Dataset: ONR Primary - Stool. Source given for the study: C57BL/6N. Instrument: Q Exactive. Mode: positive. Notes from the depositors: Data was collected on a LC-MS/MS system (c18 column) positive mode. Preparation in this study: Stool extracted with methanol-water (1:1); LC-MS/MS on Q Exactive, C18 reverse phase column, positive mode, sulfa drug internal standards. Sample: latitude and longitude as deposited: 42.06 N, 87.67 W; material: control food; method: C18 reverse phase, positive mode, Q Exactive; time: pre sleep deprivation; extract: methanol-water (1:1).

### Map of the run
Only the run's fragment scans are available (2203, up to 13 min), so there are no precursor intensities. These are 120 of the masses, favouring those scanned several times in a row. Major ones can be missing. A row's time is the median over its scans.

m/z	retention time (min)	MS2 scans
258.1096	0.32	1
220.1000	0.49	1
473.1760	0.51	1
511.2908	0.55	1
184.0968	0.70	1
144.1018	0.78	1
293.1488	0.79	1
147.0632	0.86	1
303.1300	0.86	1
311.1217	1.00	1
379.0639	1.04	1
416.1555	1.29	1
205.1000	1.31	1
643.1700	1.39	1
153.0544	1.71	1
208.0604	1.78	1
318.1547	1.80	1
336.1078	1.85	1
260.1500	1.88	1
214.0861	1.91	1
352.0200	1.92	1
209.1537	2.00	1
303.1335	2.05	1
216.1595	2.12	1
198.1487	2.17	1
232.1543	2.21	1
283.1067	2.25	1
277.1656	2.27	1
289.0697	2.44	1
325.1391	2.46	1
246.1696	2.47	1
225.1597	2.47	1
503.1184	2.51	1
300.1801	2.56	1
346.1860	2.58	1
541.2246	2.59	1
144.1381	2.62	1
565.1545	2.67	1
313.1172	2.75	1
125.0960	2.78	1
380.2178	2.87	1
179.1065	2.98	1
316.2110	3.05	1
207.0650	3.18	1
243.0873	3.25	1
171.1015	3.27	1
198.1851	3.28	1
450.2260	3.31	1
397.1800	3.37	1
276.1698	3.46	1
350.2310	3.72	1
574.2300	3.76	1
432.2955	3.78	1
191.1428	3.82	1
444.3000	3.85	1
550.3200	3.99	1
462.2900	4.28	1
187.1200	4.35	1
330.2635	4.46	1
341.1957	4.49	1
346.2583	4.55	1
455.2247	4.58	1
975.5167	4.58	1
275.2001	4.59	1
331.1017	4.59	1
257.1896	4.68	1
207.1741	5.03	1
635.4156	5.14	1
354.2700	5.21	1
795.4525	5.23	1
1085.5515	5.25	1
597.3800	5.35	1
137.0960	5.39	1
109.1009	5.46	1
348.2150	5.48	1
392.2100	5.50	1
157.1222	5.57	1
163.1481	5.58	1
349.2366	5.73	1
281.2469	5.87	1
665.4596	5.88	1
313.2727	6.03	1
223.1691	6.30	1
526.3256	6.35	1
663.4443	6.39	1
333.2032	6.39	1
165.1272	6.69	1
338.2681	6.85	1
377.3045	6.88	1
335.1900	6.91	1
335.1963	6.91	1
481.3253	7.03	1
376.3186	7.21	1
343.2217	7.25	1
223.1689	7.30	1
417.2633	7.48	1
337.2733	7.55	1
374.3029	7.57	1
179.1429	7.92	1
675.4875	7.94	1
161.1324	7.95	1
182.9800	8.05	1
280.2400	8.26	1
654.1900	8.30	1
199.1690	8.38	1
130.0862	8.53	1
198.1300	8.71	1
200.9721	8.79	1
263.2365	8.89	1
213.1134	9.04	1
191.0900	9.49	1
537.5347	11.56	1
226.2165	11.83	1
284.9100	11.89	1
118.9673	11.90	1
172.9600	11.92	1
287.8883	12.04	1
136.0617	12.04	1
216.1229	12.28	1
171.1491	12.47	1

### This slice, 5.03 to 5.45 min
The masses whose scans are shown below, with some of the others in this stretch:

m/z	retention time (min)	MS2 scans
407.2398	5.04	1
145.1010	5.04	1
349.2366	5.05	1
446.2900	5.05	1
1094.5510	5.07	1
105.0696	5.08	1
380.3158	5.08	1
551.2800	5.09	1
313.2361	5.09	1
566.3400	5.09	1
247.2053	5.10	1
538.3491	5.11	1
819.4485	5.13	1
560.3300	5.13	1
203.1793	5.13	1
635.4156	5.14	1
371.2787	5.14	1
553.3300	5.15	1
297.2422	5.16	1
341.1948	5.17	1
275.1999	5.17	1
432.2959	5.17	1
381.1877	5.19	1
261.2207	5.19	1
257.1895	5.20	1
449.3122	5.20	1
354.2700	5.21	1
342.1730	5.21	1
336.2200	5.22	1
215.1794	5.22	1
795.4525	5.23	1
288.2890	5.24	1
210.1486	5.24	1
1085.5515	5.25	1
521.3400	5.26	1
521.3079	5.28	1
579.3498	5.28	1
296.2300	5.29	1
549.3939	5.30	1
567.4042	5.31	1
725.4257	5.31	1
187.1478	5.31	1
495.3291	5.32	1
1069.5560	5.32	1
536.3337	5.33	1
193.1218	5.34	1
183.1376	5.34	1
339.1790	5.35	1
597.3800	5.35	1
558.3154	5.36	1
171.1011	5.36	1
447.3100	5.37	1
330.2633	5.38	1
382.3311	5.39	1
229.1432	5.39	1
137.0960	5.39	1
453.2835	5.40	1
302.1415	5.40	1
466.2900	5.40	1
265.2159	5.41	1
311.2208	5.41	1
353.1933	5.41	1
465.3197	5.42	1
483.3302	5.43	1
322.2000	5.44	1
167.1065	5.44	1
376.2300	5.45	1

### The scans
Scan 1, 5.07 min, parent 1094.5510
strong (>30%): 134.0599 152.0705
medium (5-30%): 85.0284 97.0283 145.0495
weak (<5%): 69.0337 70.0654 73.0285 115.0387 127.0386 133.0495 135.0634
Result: Composition C55H84NO21+; not identified further. (p = 0.92). Class: Prenol lipids.
Annotated peaks:
85.0284: C4H5O2+
97.0283: C5H5O2+
127.0386: C6H7O3+
134.0599: C8H8NO+
145.0495: C6H9O4+
152.0705: C8H10NO2+

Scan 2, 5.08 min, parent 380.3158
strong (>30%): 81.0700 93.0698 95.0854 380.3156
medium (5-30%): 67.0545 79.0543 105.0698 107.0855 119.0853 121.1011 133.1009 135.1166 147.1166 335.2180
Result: Composition C23H42NO3+; not identified further. (p = 0.99).
Annotated peaks:
67.0545: C5H7+
79.0543: C6H7+
81.0700: C6H9+
93.0698: C7H9+
95.0854: C7H11+
105.0698: C8H9+
107.0855: C8H11+
119.0853: C9H11+
121.1011: C9H13+
133.1009: C10H13+
135.1166: C10H15+
147.1166: C11H15+
380.3156: precursor

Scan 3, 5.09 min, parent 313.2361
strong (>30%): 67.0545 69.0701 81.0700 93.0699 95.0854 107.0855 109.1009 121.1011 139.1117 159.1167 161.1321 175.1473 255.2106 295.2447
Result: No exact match. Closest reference: FA 18:1;O2 ([M+H]+ 315.2530), shifted by -2.0157 (-H2). Likely C18H32O4, observed as [M+H]+. The scaffold is a hypothesis.
Annotated peaks:
67.0545: C5H7+
69.0701: C5H9+
81.0700: C6H9+
93.0699: C7H9+
95.0854: C7H11+
107.0855: C8H11+
109.1009: C8H13+
121.1011: C9H13+ loss of C9H20O4
139.1117: C9H15O+ loss of C9H18O3
159.1167: C12H15+

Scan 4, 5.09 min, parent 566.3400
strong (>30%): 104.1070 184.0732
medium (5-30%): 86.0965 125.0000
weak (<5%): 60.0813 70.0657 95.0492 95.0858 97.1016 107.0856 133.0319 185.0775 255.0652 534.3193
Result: Low-mass fragments fit 104.1070 C5H14NO+, 86.0965 C5H12N+. Possible markers: 104.1070 (choline). Formula: undetermined. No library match.

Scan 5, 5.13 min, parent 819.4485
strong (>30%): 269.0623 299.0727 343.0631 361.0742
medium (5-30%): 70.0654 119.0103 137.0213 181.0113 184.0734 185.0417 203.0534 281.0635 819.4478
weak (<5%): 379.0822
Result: Ion C42H68NaO14+, likely [M+Na]+ of C42H68O14; structure open. (p = 0.99). Class: Prenol lipids.
Chance of each structure for C42H68O14 [M+Na]+:
Soyasaponin III, CC1(C)CC(O)C2(C)CCC3(C)C(=CCC4C5(C)CCC(OC6OC(C(=O)O)C(O)C(O)C6OC6OC(CO)C(O)C(O)C6O)C(C)(CO)C5CCC43C)C2C1, p=47%
CC1(C)CCC2(CO)C(O)CC3(C)C(=CCC4C5(C)CCC(OC6OC(C(=O)O)C(O)C(O)C6OC6OC(CO)C(O)C(O)C6O)C(C)(C)C5CCC43C)C2C1, p=5%
CC1(C)CCC2(C(=O)O)CCC3(C)C(CCC4C5(C)CCCC(C)(OC6OC(C(=O)O)C(O)C(O)C6OC6OC(CO)C(O)C(O)C6O)C5CCC43C)C2(C)C1, p=4%
not listed, p=44%
Annotated peaks:
119.0103: C5H4NaO2+
137.0213: C5H6NaO3+
181.0113: C6H6NaO5+
185.0417: C6H10NaO5+
203.0534: C6H12NaO6+
269.0623: C10H14NaO7+
281.0635: C11H14NaO7+
299.0727: C11H16NaO8+
343.0631: C12H16NaO10+
361.0742: C12H18NaO11+
379.0822: C21H15O7+
819.4478: precursor

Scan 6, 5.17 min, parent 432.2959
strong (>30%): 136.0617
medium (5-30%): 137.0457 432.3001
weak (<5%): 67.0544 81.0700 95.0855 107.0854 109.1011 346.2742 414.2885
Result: Ion C23H38N5O3+, likely [M+H]+ of C23H37N5O3; structure open. (p = 0.92).
Chance of each structure for C23H37N5O3 [M+H]+:
10-(6-aminopurin-9-yl)-8-oxooctadecanoic acid, CCCCCCCCC(CC(=O)CCCCCCC(=O)O)n1cnc2c(N)ncnc21, p=6%
O=C(O)CCCCCCCCCCCCCCCCC(=O)Nc1ncnc2nc[nH]c12 (in silico), p=6%
9-(6-aminopurin-9-yl)-8-oxooctadecanoic acid, CCCCCCCCCC(C(=O)CCCCCCC(=O)O)n1cnc2c(N)ncnc21, p=3%
not listed, p=85%
Annotated peaks:
136.0617: C5H6N5+
137.0457: C5H5N4O+
432.3001: precursor

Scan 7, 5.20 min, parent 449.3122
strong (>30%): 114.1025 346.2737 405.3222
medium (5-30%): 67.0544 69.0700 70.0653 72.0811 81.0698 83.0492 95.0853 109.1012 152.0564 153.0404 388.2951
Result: Neutral losses: CO2 to 405.3222. Low-mass fragments fit 114.1025 C5H12N3+, 109.1012 C8H13+, 95.0853 C7H11+, 83.0492 C5H7O+, 81.0698 C6H9+, 72.0811 C4H10N+, 70.0653 C4H8N+, 69.0700 C5H9+, 67.0544 C5H7+. Possible markers: 70.0653 (proline immonium). Candidate ion formulas, none certain: C24H41N4O4+, score 0.23. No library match.

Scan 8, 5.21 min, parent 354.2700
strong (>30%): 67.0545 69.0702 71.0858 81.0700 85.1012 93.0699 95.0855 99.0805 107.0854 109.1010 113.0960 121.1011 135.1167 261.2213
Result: Low-mass fragments fit 135.1167 C10H15+, 121.1011 C9H13+, 113.0960 C7H13O+, 109.1010 C8H13+, 107.0854 C8H11+, 99.0805 C6H11O+, 95.0855 C7H11+, 93.0699 C7H9+, 85.1012 C6H13+, 81.0700 C6H9+, 71.0858 C5H11+, 69.0702 C5H9+, 67.0545 C5H7+. Formula: undetermined. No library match.

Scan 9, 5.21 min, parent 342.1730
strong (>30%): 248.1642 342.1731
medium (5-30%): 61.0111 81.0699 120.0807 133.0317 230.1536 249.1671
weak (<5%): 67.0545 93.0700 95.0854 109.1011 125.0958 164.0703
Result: Best ion formula, uncertain: C17H28NO4S+. (p = 0.59).
Annotated peaks:
61.0111: C2H5S+
81.0699: C6H9+
93.0700: C7H9+
95.0854: C7H11+
109.1011: C8H13+
120.0807: C8H10N+
133.0317: C5H9O2S+
164.0703: C9H10NO2+ loss of C8H18O2S
230.1536: C15H20NO+
248.1642: C15H22NO2+ loss of C2H6O2S
342.1731: precursor

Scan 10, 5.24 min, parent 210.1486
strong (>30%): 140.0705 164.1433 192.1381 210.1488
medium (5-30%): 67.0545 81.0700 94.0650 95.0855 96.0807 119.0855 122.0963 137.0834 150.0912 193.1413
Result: Ion C12H20NO2+, likely [M+H]+ of C12H19NO2; structure open. (p = 0.82).
Annotated peaks:
67.0545: C5H7+ loss of C7H13NO2
81.0700: C6H9+ loss of C6H11NO2
94.0650: C6H8N+ loss of C6H12O2
95.0855: C7H11+ loss of C5H9NO2
96.0807: C6H10N+ loss of C6H10O2
119.0855: C9H11+ loss of C3H9NO2
122.0963: C8H12N+ loss of C4H8O2
137.0834: C8H11NO+•
140.0705: C7H10NO2+ loss of C5H10
150.0912: C9H12NO+ loss of C3H8O
164.1433: C11H18N+ loss of CH2O2
192.1381: C12H18NO+ loss of H2O
210.1488: precursor

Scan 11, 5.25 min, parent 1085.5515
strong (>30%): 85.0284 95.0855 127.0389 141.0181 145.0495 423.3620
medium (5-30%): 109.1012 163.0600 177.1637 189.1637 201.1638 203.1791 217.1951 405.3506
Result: Composition C54H85O22+; not identified further. (p = 0.98).
Annotated peaks:
85.0284: C4H5O2+
95.0855: C7H11+
109.1012: C8H13+
127.0389: C6H7O3+
141.0181: C6H5O4+
145.0495: C6H9O4+
163.0600: C6H11O5+
177.1637: C13H21+
189.1637: C14H21+
201.1638: C15H21+
203.1791: C15H23+
217.1951: C16H25+
405.3506: C30H45+
423.3620: C30H47O+

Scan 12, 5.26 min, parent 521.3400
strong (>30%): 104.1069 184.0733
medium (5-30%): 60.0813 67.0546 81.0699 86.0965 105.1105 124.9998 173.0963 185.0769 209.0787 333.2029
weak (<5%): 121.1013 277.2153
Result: Low-mass fragments fit 104.1069 C5H14NO+, 86.0965 C5H12N+, 81.0699 C6H9+, 67.0546 C5H7+, 60.0813 C3H10N+. Possible markers: 104.1069 (choline). Formula: undetermined. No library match.

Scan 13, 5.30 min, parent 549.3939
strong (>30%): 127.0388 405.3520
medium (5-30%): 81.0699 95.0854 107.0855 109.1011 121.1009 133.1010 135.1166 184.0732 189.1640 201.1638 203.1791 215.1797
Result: Composition C36H53O4+; not identified further. (p = 0.94). Class: Prenol lipids.
Annotated peaks:
81.0699: C6H9+
95.0854: C7H11+
107.0855: C8H11+
109.1011: C8H13+
121.1009: C9H13+
127.0388: C6H7O3+
133.1010: C10H13+
135.1166: C10H15+
189.1640: C14H21+
201.1638: C15H21+
203.1791: C15H23+
215.1797: C16H23+
405.3520: C30H45+ loss of C6H8O4

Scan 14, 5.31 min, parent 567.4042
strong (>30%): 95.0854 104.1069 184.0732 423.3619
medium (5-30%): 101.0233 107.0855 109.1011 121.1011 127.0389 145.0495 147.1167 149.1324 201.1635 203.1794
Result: Low-mass fragments fit 149.1324 C11H17+, 147.1167 C11H15+, 145.0495 C6H9O4+, 127.0389 C6H7O3+, 121.1011 C9H13+, 109.1011 C8H13+, 107.0855 C8H11+, 104.1069 C5H14NO+, 101.0233 C4H5O3+, 95.0854 C7H11+. Possible markers: 104.1069 (choline). Formula: undetermined. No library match.

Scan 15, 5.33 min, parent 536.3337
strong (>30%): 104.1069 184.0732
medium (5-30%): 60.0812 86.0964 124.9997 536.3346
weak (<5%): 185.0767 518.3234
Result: A weak lead: LPC 18:2;O, C26H50NO8P, [M+H]+. (p = 0.95).
Annotated peaks:
60.0812: C3H10N+
86.0964: C5H12N+
104.1069: C5H14NO+
124.9997: C2H6O4P+
184.0732: C5H15NO4P+
536.3346: precursor

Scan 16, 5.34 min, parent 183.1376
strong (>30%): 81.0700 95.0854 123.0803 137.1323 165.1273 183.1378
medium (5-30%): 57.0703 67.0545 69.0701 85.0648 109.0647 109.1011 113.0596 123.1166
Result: Ion C11H19O2+, likely [M+H]+ of C11H18O2; structure open. (p = 0.86).
Annotated peaks:
57.0703: C4H9+ loss of C7H10O2
67.0545: C5H7+ loss of C6H12O2
69.0701: C5H9+ loss of C6H10O2
81.0700: C6H9+ loss of C5H10O2
85.0648: C5H9O+ loss of C6H10O
95.0854: C7H11+ loss of C4H8O2
109.0647: C7H9O+ loss of C4H10O
109.1011: C8H13+ loss of C3H6O2
113.0596: C6H9O2+ loss of C5H10
123.0803: C8H11O+ loss of C3H8O
123.1166: C9H15+ loss of C2H4O2
137.1323: C10H17+ loss of CH2O2
165.1273: C11H17O+ loss of H2O
183.1378: precursor

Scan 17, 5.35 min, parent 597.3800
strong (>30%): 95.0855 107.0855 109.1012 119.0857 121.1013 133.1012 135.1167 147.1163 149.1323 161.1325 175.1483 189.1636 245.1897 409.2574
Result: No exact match. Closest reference: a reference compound, CC(=O)OCC1(C)C(OC(C)=O)CCC2(C)CC3CCC4C(=CC(=O)C5C(C)(C)C(OC(C)=O)CCC45C)CC3(C)CC21 ([M+H]+ 599.3942), shifted by -2.0157 (-H2). Likely C36H52O7, observed as [M+H]+. Probably two fewer hydrogens (one more ring or double bond); the site is not known. Treat the relationship as a lead only.
Annotated peaks:
95.0855: C7H11+
107.0855: C8H11+
109.1012: C8H13+
119.0857: C9H11+
121.1013: C9H13+
133.1012: C10H13+
135.1167: C10H15+
147.1163: C11H15+
149.1323: C11H17+
161.1325: C12H17+
175.1483: C13H19+
189.1636: C14H21+
245.1897: C17H25O+

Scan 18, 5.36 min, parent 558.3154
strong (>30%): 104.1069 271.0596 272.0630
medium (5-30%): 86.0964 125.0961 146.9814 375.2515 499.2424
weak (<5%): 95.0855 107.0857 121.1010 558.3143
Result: Elutes with scan 15, and together they fit one molecule, C26H50NO8P, as [M+H]+ there and [M+Na]+ here. The ion is then C26H50NNaO8P+.

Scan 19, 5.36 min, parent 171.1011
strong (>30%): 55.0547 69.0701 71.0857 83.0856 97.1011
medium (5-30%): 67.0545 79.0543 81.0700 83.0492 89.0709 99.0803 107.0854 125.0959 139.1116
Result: Composition C9H15O3+; not identified further. (p = 1.00). Class: Lactones.
Annotated peaks:
55.0547: C4H7+ loss of C5H8O3
67.0545: C5H7+ loss of C4H8O3
69.0701: C5H9+ loss of C4H6O3
71.0857: C5H11+ loss of C4H4O3
79.0543: C6H7+ loss of C3H8O3
81.0700: C6H9+ loss of C3H6O3
83.0492: C5H7O+ loss of C4H8O2
83.0856: C6H11+ loss of C3H4O3
97.1011: C7H13+ loss of C2H2O3
99.0803: C6H11O+ loss of C3H4O2
107.0854: C8H11+ loss of CH2O2 + H2O
125.0959: C8H13O+ loss of CH2O2

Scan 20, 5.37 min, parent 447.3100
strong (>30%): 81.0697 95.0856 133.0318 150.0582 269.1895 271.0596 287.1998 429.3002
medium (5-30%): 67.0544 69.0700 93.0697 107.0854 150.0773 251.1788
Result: Composition C27H43O5+; not identified further. (p = 0.98).
Annotated peaks:
67.0544: C5H7+
69.0700: C5H9+
81.0697: C6H9+
93.0697: C7H9+
95.0856: C7H11+
107.0854: C8H11+
269.1895: C19H25O+ loss of C8H18O4
287.1998: C19H27O2+ loss of C8H16O3
429.3002: C27H41O4+ loss of H2O

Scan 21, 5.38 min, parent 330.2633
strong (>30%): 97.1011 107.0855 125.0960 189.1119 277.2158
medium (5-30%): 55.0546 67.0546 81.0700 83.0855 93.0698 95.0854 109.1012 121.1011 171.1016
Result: Composition C18H36NO4+; not identified further. (p = 1.00). Class: Fatty Acyls.
Annotated peaks:
55.0546: C4H7+
67.0546: C5H7+
81.0700: C6H9+
83.0855: C6H11+
93.0698: C7H9+
95.0854: C7H11+
97.1011: C7H13+
107.0855: C8H11+
109.1012: C8H13+
121.1011: C9H13+
125.0960: C8H13O+
171.1016: C9H15O3+ loss of C9H21NO
189.1119: C9H17O4+ loss of C9H19N
277.2158: C18H29O2+ loss of 2 H2O + NH3

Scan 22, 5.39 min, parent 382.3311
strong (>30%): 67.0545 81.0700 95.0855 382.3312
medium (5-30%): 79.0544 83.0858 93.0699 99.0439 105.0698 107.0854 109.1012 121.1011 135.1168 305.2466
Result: Composition C23H44NO3+; not identified further. (p = 1.00).
Annotated peaks:
67.0545: C5H7+
79.0544: C6H7+
81.0700: C6H9+
83.0858: C6H11+
93.0699: C7H9+
95.0855: C7H11+
99.0439: C5H7O2+
105.0698: C8H9+
107.0854: C8H11+
109.1012: C8H13+
121.1011: C9H13+
135.1168: C10H15+
305.2466: C20H33O2+
382.3312: precursor

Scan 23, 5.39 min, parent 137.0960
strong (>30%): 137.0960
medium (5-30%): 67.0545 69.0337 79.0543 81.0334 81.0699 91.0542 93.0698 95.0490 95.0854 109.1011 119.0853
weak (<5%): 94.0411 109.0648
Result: Composition C9H13O+; not identified further. (p = 1.00).
Annotated peaks:
67.0545: C5H7+ loss of C4H6O
69.0337: C4H5O+ loss of C5H8
79.0543: C6H7+ loss of C3H6O
81.0334: C5H5O+ loss of C4H8
81.0699: C6H9+ loss of C3H4O
91.0542: C7H7+ loss of C2H6O
93.0698: C7H9+ loss of C2H4O
94.0411: C6H6O+•
95.0490: C6H7O+ loss of C3H6
95.0854: C7H11+ loss of C2H2O
109.0648: C7H9O+ loss of C2H4
109.1011: C8H13+ loss of CO
119.0853: C9H11+ loss of H2O
137.0960: precursor

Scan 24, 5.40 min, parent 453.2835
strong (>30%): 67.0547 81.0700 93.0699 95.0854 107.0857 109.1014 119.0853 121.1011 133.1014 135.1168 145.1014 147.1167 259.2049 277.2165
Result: Candidate ion formulas, none certain: C25H41O7+, score 0.71. Under C25H41O7+: fragments: 277.2165 C18H29O2+, 259.2049 C18H27O+, 147.1167 C11H15+, 145.1014 C11H13+, 135.1168 C10H15+, 133.1014 C10H13+, 121.1011 C9H13+, 119.0853 C9H11+, 109.1014 C8H13+, 107.0857 C8H11+, 95.0854 C7H11+, 93.0699 C7H9+, 81.0700 C6H9+, 67.0547 C5H7+. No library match.

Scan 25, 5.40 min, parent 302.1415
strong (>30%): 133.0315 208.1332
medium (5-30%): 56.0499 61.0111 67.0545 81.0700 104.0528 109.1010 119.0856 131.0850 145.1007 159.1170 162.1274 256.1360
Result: Ion C14H24NO4S+, likely [M+H]+ of C14H23NO4S; structure open. (p = 0.88). Class: Carboxylic acids and derivatives.
Annotated peaks:
56.0499: C3H6N+
61.0111: C2H5S+
67.0545: C5H7+
81.0700: C6H9+
104.0528: C4H10NS+ loss of C10H14O4
109.1010: C8H13+ loss of C6H11NO4S
119.0856: C9H11+ loss of C5H13NO4S
131.0850: C10H11+
133.0315: C5H9O2S+ loss of C9H15NO2
145.1007: C11H13+
159.1170: C12H15+
162.1274: C11H16N+ loss of C3H8O4S
208.1332: C12H18NO2+ loss of C2H6O2S
256.1360: C13H22NO2S+ loss of CH2O2

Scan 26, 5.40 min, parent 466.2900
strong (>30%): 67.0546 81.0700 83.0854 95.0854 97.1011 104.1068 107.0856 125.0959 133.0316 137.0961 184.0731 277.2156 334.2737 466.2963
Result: [M+H]+ of LPC 14:1, C22H44NO7P (rule-based lipid annotation). The chain is known only by its carbons and double bonds.
Annotated peaks:
67.0546: C5H7+
81.0700: C6H9+
83.0854: C6H11+
95.0854: C7H11+
97.1011: C7H13+
104.1068: C5H14NO+
107.0856: C8H11+
125.0959: C8H13O+
137.0961: C9H13O+
184.0731: C5H15NO4P+
334.2737: C21H36NO2+
466.2963: precursor

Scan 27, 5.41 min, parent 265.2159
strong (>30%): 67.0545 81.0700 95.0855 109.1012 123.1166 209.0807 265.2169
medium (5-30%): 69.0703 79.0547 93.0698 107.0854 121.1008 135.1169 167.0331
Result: Composition C17H29O2+; not identified further. (p = 1.00). Class: Fatty Acyls.
Annotated peaks:
67.0545: C5H7+ loss of C12H22O2
69.0703: C5H9+ loss of C12H20O2
79.0547: C6H7+ loss of C11H22O2
81.0700: C6H9+ loss of C11H20O2
93.0698: C7H9+ loss of C10H20O2
95.0855: C7H11+ loss of C10H18O2
107.0854: C8H11+ loss of C9H18O2
109.1012: C8H13+ loss of C9H16O2
121.1008: C9H13+ loss of C8H16O2
123.1166: C9H15+ loss of C8H14O2
135.1169: C10H15+ loss of C7H14O2
265.2169: precursor

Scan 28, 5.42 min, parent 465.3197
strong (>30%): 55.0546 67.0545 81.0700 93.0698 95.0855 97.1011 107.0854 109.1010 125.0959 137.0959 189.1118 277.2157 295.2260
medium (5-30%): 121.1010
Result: Best ion formula, uncertain: C27H45O6+. (p = 0.78).
Annotated peaks:
55.0546: C4H7+
67.0545: C5H7+
81.0700: C6H9+
93.0698: C7H9+
95.0855: C7H11+
97.1011: C7H13+
107.0854: C8H11+
109.1010: C8H13+
121.1010: C9H13+
125.0959: C8H13O+
137.0959: C9H13O+
189.1118: C9H17O4+
277.2157: C18H29O2+ loss of C9H16O4
295.2260: C18H31O3+ loss of C9H14O3

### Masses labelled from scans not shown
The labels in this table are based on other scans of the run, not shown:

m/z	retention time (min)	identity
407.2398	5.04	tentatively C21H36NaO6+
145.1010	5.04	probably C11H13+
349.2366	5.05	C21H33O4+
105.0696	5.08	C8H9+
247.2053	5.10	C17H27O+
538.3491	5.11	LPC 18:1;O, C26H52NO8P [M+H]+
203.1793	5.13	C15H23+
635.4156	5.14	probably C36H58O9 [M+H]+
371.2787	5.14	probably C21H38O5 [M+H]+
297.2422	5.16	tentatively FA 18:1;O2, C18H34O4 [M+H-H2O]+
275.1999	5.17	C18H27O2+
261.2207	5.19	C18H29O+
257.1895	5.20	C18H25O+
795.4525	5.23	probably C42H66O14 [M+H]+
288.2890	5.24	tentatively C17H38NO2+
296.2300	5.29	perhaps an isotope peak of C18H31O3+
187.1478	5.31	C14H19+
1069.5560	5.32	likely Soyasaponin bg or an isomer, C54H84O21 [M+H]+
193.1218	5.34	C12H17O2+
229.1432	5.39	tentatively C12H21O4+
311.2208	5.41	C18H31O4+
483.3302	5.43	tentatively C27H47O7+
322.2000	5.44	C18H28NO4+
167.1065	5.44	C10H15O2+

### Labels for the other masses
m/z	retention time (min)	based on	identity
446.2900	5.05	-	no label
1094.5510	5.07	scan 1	C55H84NO21+
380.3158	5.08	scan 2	C23H42NO3+
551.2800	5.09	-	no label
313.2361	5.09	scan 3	probably C18H32O4 [M+H]+
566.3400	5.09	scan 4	no label
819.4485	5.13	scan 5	probably C42H68O14 [M+Na]+
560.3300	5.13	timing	probably [M+Na]+ of the molecule that gives 538.3491 (LPC 18:1;O)
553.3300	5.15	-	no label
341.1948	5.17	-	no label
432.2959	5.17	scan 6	probably C23H37N5O3 [M+H]+
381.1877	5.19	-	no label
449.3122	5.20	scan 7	no label
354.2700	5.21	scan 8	no label
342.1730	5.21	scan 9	tentatively C17H28NO4S+
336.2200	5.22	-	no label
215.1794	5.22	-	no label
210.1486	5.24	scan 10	probably C12H19NO2 [M+H]+
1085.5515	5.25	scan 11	C54H85O22+
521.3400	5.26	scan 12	no label
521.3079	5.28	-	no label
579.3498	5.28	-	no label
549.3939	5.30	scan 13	C36H53O4+
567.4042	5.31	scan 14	no label
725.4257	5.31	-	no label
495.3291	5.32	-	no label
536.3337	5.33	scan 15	tentatively LPC 18:2;O, C26H50NO8P [M+H]+
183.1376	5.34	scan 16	probably C11H18O2 [M+H]+
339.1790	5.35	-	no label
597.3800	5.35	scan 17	probably C36H52O7 [M+H]+
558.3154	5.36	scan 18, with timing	probably [M+Na]+ of the molecule that gives 536.3337 (tentatively LPC 18:2;O)
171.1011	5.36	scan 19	C9H15O3+
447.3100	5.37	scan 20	C27H43O5+
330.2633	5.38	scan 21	C18H36NO4+
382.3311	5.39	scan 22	C23H44NO3+
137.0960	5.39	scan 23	C9H13O+
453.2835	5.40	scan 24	no label
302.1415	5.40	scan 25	probably C14H23NO4S [M+H]+
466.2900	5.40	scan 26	LPC 14:1, C22H44NO7P [M+H]+
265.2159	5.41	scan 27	C17H29O2+
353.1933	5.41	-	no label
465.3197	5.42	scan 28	tentatively C27H45O6+
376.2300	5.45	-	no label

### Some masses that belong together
- At 5.11 min, 2 masses probably come from one molecule, LPC 18:1;O (C26H52NO8P): 538.3491 [M+H]+ and 560.3300 [M+Na]+.
- At 5.33 min, 2 masses probably come from one molecule, tentatively LPC 18:2;O (C26H50NO8P): 536.3337 [M+H]+ and 558.3154 [M+Na]+.